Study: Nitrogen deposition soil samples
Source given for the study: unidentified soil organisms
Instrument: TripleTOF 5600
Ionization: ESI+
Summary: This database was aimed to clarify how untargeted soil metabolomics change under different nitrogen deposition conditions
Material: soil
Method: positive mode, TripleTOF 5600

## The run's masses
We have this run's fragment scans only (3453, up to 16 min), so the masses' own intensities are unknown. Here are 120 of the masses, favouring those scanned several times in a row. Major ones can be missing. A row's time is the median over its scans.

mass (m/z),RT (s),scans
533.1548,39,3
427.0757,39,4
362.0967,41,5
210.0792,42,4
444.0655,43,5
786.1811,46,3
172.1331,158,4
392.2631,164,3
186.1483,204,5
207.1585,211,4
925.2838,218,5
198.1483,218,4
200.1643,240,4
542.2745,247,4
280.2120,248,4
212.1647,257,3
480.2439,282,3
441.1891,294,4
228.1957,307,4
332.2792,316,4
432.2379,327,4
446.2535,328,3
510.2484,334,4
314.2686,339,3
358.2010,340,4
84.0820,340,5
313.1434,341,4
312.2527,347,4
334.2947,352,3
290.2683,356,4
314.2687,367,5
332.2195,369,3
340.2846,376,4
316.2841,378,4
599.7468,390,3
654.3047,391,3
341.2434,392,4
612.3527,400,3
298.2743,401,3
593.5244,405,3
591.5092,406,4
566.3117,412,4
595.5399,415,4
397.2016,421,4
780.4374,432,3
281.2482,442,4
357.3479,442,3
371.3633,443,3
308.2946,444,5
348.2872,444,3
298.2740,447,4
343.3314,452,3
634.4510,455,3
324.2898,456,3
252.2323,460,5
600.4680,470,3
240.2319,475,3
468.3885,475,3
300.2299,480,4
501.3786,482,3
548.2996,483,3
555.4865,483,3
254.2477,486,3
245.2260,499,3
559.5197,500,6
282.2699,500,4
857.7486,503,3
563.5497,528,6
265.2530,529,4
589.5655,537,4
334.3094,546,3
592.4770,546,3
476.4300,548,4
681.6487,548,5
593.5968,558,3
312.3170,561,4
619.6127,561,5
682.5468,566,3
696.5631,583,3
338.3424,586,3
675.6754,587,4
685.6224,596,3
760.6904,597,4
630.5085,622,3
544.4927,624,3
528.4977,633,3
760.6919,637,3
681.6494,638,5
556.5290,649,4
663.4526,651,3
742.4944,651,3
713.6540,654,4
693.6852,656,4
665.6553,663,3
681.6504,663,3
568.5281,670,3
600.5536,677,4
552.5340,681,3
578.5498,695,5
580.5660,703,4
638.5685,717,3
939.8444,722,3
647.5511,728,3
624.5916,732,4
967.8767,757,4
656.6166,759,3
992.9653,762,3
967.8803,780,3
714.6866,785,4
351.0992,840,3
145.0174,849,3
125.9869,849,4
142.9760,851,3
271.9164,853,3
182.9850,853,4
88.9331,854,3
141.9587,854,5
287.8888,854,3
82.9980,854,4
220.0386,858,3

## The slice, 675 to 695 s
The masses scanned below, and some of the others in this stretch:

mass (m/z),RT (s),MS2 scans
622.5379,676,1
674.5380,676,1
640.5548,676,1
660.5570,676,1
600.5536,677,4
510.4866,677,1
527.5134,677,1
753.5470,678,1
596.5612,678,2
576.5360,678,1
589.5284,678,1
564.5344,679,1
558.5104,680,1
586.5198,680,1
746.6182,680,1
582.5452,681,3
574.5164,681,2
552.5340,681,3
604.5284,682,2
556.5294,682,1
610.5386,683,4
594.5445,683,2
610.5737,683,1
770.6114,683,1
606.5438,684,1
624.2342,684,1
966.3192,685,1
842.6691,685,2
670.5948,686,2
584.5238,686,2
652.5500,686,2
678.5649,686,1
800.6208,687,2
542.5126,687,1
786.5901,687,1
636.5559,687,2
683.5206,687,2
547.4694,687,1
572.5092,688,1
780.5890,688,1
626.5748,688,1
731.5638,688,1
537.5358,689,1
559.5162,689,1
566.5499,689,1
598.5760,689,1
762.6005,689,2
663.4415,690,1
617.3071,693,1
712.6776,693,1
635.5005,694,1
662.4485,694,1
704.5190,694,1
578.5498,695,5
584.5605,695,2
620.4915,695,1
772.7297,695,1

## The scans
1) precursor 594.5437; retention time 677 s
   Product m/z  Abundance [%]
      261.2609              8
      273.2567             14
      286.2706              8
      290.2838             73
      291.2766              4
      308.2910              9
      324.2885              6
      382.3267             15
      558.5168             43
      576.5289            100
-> Ion formula probably C37H72NO4+. Another ion of the same compound would help confirm this.

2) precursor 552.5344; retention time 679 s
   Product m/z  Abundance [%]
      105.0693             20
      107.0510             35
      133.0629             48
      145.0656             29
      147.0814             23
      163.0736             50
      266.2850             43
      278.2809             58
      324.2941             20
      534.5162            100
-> The ion is C35H70NO3+. Another ion of the same compound would help confirm this.

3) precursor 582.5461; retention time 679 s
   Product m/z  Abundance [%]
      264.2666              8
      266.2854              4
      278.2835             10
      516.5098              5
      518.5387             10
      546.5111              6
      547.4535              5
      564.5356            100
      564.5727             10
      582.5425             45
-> Ion C36H72NO4+, likely [M+H]+ of C36H71NO4; structure open. (p = 0.93).
Peak assignments: 264.2666 = C18H34N+; 278.2835 = C19H36N+; 564.5356 = C36H70NO3+; 582.5425 = C36H72NO4+ (precursor)

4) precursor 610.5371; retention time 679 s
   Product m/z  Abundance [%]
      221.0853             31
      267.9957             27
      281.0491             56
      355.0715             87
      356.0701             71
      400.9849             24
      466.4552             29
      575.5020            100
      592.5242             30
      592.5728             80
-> Fragments are those of a diacylglycerol. Mass fits DG 34:2, C37H68O5, as [M+NH4]+.
Peak assignments: 466.4552 = C34H58+•; 575.5020 = C37H67O4+

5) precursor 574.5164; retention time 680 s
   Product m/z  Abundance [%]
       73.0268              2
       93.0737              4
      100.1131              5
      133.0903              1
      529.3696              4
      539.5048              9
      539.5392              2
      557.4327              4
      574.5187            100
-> The ion is C35H69NNaO3+. Another ion of the same compound would help confirm this.

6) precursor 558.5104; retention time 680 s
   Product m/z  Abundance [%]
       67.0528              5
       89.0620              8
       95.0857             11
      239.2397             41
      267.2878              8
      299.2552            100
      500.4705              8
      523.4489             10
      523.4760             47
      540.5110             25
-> Level 3: DG 15:0_15:0 | C33H64O5 | [M+NH4]+.
Peak assignments: 95.0857 = C7H11+

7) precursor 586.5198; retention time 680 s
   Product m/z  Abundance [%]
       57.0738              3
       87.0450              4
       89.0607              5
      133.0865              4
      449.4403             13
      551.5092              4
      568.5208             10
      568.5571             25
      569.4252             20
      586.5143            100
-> Low-mass fragments fit 133.0865 C6H13O3+, 89.0607 C4H9O2+, 87.0450 C4H7O2+. Possible markers: 89.0607 (polyethylene glycol unit). No confident formula. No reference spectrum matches.

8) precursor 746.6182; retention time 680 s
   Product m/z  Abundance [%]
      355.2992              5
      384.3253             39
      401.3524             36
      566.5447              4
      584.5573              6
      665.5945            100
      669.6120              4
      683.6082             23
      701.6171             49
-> Formula candidates: C41H85N3O6P+ 0.09. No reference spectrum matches.

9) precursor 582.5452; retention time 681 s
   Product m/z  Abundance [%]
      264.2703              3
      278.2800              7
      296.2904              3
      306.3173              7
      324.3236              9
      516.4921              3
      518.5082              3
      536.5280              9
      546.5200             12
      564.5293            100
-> Ion formula probably C36H72NO4+. Another ion of the same compound would help confirm this.

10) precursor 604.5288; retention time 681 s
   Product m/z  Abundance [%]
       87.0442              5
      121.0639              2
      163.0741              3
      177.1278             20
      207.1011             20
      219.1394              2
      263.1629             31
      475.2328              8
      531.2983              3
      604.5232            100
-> Elutes with scan 3, and together they fit one molecule, C36H71NO4, as [M+H]+ there and [M+Na]+ here. The ion is then C36H71NNaO4+.

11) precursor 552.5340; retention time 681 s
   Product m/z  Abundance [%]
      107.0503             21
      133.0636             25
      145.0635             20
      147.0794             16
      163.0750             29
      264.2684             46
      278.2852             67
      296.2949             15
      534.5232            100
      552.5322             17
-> Ion C35H70NO3+, likely [M+H]+ of C35H69NO3; structure open. (p = 0.98).
Peak assignments: 147.0794 = C10H11O+; 264.2684 = C18H34N+; 278.2852 = C19H36N+; 296.2949 = C19H38NO+; 534.5232 = C35H68NO2+; 552.5322 = C35H70NO3+ (precursor)

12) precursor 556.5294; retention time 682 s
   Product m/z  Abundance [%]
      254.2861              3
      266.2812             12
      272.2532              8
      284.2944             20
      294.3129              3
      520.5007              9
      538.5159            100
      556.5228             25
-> A weak lead: Cer 34:0;O3, C34H69NO4, [M+H]+. A better scan would help confirm this. (p = 0.53).
Peak assignments: 284.2944 = C18H38NO+; 538.5159 = C34H68NO3+

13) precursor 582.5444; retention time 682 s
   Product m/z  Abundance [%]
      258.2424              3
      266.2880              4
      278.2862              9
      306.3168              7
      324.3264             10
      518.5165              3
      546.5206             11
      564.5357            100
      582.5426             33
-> Ion C36H72NO4+, likely [M+H]+ of C36H71NO4; structure open. (p = 0.97).
Peak assignments: 306.3168 = C21H40N+; 324.3264 = C21H42NO+; 546.5206 = C36H68NO2+; 564.5357 = C36H70NO3+; 582.5426 = C36H72NO4+ (precursor)

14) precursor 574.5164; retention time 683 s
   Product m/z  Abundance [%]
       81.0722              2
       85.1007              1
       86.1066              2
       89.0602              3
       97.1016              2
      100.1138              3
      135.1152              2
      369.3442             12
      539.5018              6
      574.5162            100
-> Comes out with scan 11, and the two masses fit one molecule, C35H69NO3, as [M+H]+ there and [M+Na]+ here. That would make the ion C35H69NNaO3+.

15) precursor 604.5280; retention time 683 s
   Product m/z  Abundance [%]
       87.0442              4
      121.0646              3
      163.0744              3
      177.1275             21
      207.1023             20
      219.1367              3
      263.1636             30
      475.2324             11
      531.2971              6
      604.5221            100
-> Comes out with scan 3, and together they fit one molecule, C36H71NO4, as [M+H]+ there and [M+Na]+ here. Without that clue: Formula candidates: C38H70NO4+ 0.69. Assuming C38H70NO4+: peaks explained: 263.1636 C16H23O3+, 219.1367 C14H19O2+, 207.1023 C12H15O3+, 177.1275 C12H17O+, 163.0744 C10H11O2+, 121.0646 C8H9O+, 87.0442 C4H7O2+. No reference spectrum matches.

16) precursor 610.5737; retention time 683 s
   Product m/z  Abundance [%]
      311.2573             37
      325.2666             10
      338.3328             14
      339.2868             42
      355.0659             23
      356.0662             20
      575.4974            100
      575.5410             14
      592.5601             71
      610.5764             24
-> Ion formula probably C38H76NO4+. A better scan would help confirm this.

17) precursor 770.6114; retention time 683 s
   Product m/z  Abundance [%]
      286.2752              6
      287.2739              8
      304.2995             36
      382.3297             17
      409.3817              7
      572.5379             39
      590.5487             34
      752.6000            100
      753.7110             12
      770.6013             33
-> Ion C44H84NO9+, likely [M+H]+ of C44H83NO9; structure open. (p = 0.95). Class: Sphingolipids.
Peak assignments: 286.2752 = C17H36NO2+; 287.2739 = C21H35+; 304.2995 = C21H38N+; 382.3297 = C23H44NO3+; 409.3817 = C30H49+; 572.5379 = C38H70NO2+; 590.5487 = C38H72NO3+; 752.6000 = C44H82NO8+

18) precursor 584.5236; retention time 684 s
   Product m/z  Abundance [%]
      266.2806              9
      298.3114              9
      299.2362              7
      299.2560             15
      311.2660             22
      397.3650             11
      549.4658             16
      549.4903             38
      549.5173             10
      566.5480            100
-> The ion is C35H70NO5+. Much of the strong signal is not assigned to this ion.

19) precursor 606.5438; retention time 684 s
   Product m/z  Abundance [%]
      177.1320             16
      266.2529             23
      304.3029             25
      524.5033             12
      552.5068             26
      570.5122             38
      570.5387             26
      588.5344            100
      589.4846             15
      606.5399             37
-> Ion formula probably C38H72NO4+.

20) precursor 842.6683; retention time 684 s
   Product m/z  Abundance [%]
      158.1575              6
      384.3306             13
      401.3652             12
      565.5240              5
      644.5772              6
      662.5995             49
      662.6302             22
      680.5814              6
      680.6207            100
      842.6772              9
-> Probably HexCer 42:2;O4, C48H91NO10, as [M+H]+. (p = 0.75).
Peak assignments: 401.3652 = C27H47NO+•; 662.5995 = C46H78O2+•; 680.5814 = C41H78NO6+; 680.6207 = C42H82NO5+; 842.6772 = C48H92NO10+ (precursor)

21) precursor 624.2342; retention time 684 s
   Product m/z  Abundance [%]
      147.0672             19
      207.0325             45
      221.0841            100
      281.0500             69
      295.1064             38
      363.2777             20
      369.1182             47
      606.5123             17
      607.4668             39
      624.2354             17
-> Reads as siloxane background ion. (p = 0.95)

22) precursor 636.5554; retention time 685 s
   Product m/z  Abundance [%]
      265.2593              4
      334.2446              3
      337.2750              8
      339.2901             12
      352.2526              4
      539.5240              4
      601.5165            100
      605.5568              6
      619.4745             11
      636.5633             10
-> Ion C39H74NO5+, likely [M+NH4]+ of C39H70O5; structure open. (p = 0.93). Class: Glycerolipids. A better scan would help confirm this.
Peak assignments: 337.2750 = C21H37O3+; 339.2901 = C21H39O3+; 601.5165 = C39H69O4+; 636.5633 = C39H74NO5+ (precursor)

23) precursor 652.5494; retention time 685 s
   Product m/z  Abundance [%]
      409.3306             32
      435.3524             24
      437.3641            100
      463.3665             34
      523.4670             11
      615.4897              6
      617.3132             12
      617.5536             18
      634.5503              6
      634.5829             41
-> Ion formula probably C39H74NO6+. (p = 0.78). Class: Glycerolipids. A better scan would help confirm this.
Peak assignments: 409.3306 = C25H45O4+; 437.3641 = C27H49O4+; 463.3665 = C28H49NO4+•

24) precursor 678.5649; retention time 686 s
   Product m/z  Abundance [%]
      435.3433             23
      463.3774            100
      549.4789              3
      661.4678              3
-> [M+NH4]+ of TG 38:3, C41H72O6 (rule-based lipid annotation).
Peak assignments: 463.3774 = C29H51O4+

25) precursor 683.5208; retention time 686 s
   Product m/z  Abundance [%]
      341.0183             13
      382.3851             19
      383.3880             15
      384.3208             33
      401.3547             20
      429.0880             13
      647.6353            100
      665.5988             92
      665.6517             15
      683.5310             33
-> Appears at about the same time as scan 24, and together they fit one molecule, C41H72O6, as [M+NH4]+ there and [M+Na]+ here. So this ion is probably C41H72NaO6+.

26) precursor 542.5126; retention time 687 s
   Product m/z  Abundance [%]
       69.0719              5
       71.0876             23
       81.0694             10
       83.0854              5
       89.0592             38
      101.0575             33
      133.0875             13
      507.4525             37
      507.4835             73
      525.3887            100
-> Ion formula probably C33H68NO4+. A better scan would help confirm this.

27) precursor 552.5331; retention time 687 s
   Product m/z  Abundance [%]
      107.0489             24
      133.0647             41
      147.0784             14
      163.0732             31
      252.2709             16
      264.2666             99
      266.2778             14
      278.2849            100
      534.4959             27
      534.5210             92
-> Level 3: Cer 35:1;O2 | C35H69NO3 | [M+H]+.
Peak assignments: 107.0489 = C7H7O+; 133.0647 = C9H9O+; 264.2666 = C18H34N+; 278.2849 = C19H36N+; 534.5210 = C35H68NO2+

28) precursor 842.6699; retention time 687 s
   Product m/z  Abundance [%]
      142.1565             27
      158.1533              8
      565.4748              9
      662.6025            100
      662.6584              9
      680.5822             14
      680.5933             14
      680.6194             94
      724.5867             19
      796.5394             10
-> A weak lead: HexCer 42:2;O4, C48H91NO10, [M+H]+. (p = 0.61).
Peak assignments: 158.1533 = C9H20NO+; 662.6025 = C46H78O2+•; 662.6584 = C47H84N+; 680.5822 = C41H78NO6+; 680.6194 = C42H82NO5+; 724.5867 = C46H78NO5+

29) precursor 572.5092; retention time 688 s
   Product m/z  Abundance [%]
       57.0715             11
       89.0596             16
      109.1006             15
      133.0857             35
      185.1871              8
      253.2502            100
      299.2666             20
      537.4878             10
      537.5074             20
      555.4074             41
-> Low-mass fragments fit 109.1006 C8H13+, 89.0596 C4H9O2+. Possible markers: 89.0596 (polyethylene glycol unit). No confident formula. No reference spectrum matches.

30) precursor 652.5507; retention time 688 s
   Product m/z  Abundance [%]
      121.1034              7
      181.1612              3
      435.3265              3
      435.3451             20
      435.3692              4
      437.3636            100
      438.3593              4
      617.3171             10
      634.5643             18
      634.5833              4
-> Lipid: TG 36:2 (C39H70O6, [M+NH4]+). Only the total of carbons and double bonds is known.
Peak assignments: 435.3451 = C27H47O4+; 435.3692 = C24H51O6+; 437.3636 = C27H49O4+; 438.3593 = C26H48NO4+

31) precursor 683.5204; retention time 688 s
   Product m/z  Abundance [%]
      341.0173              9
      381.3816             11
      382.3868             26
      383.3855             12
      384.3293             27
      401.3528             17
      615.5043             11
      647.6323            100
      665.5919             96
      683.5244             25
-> Appears at about the same time as scan 24, and together they fit one molecule, C41H72O6, as [M+NH4]+ there and [M+Na]+ here. That would make the ion C41H72NaO6+.

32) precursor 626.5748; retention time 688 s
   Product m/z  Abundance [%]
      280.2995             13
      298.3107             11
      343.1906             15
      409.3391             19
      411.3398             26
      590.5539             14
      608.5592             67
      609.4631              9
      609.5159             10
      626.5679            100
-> Ion formula probably C38H76NO5+. A better scan would help confirm this.

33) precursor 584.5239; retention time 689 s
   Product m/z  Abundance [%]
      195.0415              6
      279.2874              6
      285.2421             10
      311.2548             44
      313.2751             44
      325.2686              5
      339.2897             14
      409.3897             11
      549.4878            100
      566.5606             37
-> The fragments point to diacylglycerol: DG 16:0_16:1, C35H66O5, [M+NH4]+.
Peak assignments: 285.2421 = C17H33O3+; 313.2751 = C19H37O3+; 339.2897 = C21H39O3+; 549.4878 = C35H65O4+

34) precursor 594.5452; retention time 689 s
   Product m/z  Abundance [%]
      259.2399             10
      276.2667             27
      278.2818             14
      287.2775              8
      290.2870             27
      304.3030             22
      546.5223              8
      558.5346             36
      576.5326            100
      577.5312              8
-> Probably Cer 37:2;O3, C37H71NO4, as [M+H]+. (p = 0.82).
Peak assignments: 276.2667 = C19H34N+; 546.5223 = C36H68NO2+; 576.5326 = C37H70NO3+

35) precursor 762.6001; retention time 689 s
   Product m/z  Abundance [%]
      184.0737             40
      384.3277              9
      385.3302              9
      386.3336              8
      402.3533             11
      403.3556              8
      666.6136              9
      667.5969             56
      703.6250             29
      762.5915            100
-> Lipid: PC 34:0 (C42H84NO8P, [M+H]+). Only the total of carbons and double bonds is known.
Peak assignments: 184.0737 = C5H15NO4P+; 384.3277 = C26H42NO+; 385.3302 = C23H45O4+; 403.3556 = C27H47O2+; 762.5915 = C42H85NO8P+ (precursor)

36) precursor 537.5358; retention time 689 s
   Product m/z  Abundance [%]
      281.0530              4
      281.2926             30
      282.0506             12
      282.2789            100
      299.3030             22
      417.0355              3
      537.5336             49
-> [M+H]+ of C34H68N2O2; a weak lead is N-[2-(hexadecanoylamino)ethyl]hexadecanamide, CCCCCCCCCCCCCCCC(=O)NCCNC(=O)CCCCCCCCCCCCCCC or something close to it. (p = 0.53). Class: Fatty Acyls. A better scan would help confirm this.
Peak assignments: 282.2789 = C18H36NO+; 537.5336 = C34H69N2O2+ (precursor)

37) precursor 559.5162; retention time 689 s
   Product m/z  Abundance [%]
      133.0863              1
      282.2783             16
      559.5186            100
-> Appears at about the same time as scan 36, and the two masses fit one molecule, C34H68N2O2, as [M+H]+ there and [M+Na]+ here. [M+Na]+ of C34H68N2O2; a weak lead is N-[2-(hexadecanoylamino)ethyl]hexadecanamide, CCCCCCCCCCCCCCCC(=O)NCCNC(=O)CCCCCCCCCCCCCCC or something close to it. (p = 0.53). Class: Fatty Acyls. Another ion of the same compound would help confirm this.
Peak assignments: 282.2783 = C18H36NO+; 559.5186 = C34H68N2NaO2+ (precursor)

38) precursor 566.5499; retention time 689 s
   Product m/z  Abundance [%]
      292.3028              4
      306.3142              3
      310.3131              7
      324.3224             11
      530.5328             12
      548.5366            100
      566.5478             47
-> Ion C36H72NO3+, likely [M+H]+ of C36H71NO3; structure open. A better scan would help confirm this. (p = 0.84).
Peak assignments: 548.5366 = C36H70NO2+; 566.5478 = C36H72NO3+ (precursor)

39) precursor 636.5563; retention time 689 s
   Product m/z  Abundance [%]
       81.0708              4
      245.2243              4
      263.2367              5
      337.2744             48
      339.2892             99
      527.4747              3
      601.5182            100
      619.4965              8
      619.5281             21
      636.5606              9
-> [M+NH4]+ of DG 18:1_18:2, C39H70O5 (rule-based lipid annotation).
Peak assignments: 81.0708 = C6H9+; 263.2367 = C18H31O+; 337.2744 = C21H37O3+; 339.2892 = C21H39O3+; 601.5182 = C39H69O4+; 619.5281 = C39H71O5+; 636.5606 = C39H74NO5+ (precursor)

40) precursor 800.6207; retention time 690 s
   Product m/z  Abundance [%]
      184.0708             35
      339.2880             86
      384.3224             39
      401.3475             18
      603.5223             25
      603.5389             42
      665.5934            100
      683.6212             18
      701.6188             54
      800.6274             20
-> Level 4: C45H86NO10+.
Peak assignments: 339.2880 = C21H39O3+; 683.6212 = C42H83O6+; 800.6274 = C45H86NO10+ (precursor)

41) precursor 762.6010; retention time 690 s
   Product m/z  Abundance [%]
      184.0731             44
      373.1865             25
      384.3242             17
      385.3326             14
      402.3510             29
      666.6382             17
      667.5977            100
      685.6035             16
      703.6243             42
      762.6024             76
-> Ion C42H85NO8P+, likely [M+H]+ of C42H84NO8P; structure open. (p = 0.71). Class: Glycerophospholipids.
Peak assignments: 184.0731 = C5H15NO4P+; 384.3242 = C26H42NO+; 385.3326 = C23H45O4+; 666.6382 = C42H84NO4+; 762.6024 = C42H85NO8P+ (precursor)

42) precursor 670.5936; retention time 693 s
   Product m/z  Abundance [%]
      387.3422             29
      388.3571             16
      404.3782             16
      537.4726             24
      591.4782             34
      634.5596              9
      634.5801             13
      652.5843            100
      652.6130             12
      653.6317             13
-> Ion formula probably C40H80NO6+. A better scan would help confirm this. (p = 0.84).
Peak assignments: 634.5801 = C40H76NO4+; 652.5843 = C40H78NO5+

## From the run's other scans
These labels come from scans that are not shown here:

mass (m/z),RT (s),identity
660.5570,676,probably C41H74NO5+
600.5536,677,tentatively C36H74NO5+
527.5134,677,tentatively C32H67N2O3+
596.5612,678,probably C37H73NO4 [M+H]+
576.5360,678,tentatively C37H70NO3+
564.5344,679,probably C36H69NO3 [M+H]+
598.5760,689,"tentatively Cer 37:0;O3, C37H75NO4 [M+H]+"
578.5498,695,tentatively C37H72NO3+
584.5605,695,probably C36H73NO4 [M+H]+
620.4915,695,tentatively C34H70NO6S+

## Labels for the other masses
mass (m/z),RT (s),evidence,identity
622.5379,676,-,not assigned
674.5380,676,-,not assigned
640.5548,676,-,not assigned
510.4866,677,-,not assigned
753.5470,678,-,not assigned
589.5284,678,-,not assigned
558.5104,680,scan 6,"DG 15:0_15:0, C33H64O5 [M+NH4]+"
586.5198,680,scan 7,not assigned
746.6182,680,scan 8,not assigned
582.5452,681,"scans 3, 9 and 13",probably C36H71NO4 [M+H]+
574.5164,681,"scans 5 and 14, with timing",probably [M+Na]+ of the molecule that gives 552.5340 (Cer 35:1;O2)
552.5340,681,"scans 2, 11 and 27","Cer 35:1;O2, C35H69NO3 [M+H]+"
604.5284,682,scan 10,probably C36H71NNaO4+
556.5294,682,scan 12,"tentatively Cer 34:0;O3, C34H69NO4 [M+H]+"
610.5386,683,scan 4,"DG 34:2, C37H68O5 [M+NH4]+"
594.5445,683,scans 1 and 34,"likely Cer 37:2;O3, C37H71NO4 [M+H]+"
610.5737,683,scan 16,tentatively C38H76NO4+
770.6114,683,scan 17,probably C44H83NO9 [M+H]+
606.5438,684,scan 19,tentatively C38H72NO4+
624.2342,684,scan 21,probably a siloxane background ion
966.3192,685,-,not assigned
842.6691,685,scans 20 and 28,"likely HexCer 42:2;O4, C48H91NO10 [M+H]+"
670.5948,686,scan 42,tentatively C40H80NO6+
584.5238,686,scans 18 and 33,"DG 16:0_16:1, C35H66O5 [M+NH4]+"
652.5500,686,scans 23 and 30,"TG 36:2, C39H70O6 [M+NH4]+"
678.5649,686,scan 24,"TG 38:3, C41H72O6 [M+NH4]+"
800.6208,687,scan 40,C45H86NO10+
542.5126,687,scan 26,tentatively C33H68NO4+
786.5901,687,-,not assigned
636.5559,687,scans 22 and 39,"DG 18:1_18:2, C39H70O5 [M+NH4]+"
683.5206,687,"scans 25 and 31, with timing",probably [M+Na]+ of the molecule that gives 678.5649 (TG 38:3)
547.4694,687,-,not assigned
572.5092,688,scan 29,not assigned
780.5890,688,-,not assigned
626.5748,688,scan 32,tentatively C38H76NO5+
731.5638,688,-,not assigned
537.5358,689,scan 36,"tentatively N-[2-(hexadecanoylamino)ethyl]hexadecanamide or an isomer, C34H68N2O2 [M+H]+, usually a lab contaminant"
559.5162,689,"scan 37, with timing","probably [M+Na]+ of the molecule that gives 537.5358 (tentatively N-[2-(hexadecanoylamino)ethyl]hexadecanamide or an isomer), usually a lab contaminant"
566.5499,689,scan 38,probably C36H71NO3 [M+H]+
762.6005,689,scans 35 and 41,"PC 34:0, C42H84NO8P [M+H]+"
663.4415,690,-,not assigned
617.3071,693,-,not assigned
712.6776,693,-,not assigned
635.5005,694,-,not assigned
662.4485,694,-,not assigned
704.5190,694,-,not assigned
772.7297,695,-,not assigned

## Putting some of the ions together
- At 681 s, 2 masses probably come from one molecule, Cer 35:1;O2 (C35H69NO3): 552.5340 [M+H]+ and 574.5164 [M+Na]+.
- At 686 s, 2 masses probably come from one molecule, TG 38:3 (C41H72O6): 678.5649 [M+NH4]+ and 683.5206 [M+Na]+.
- At 689 s, 2 masses probably come from one molecule, tentatively N-[2-(hexadecanoylamino)ethyl]hexadecanamide or an isomer (C34H68N2O2), usually a lab contaminant: 537.5358 [M+H]+ and 559.5162 [M+Na]+.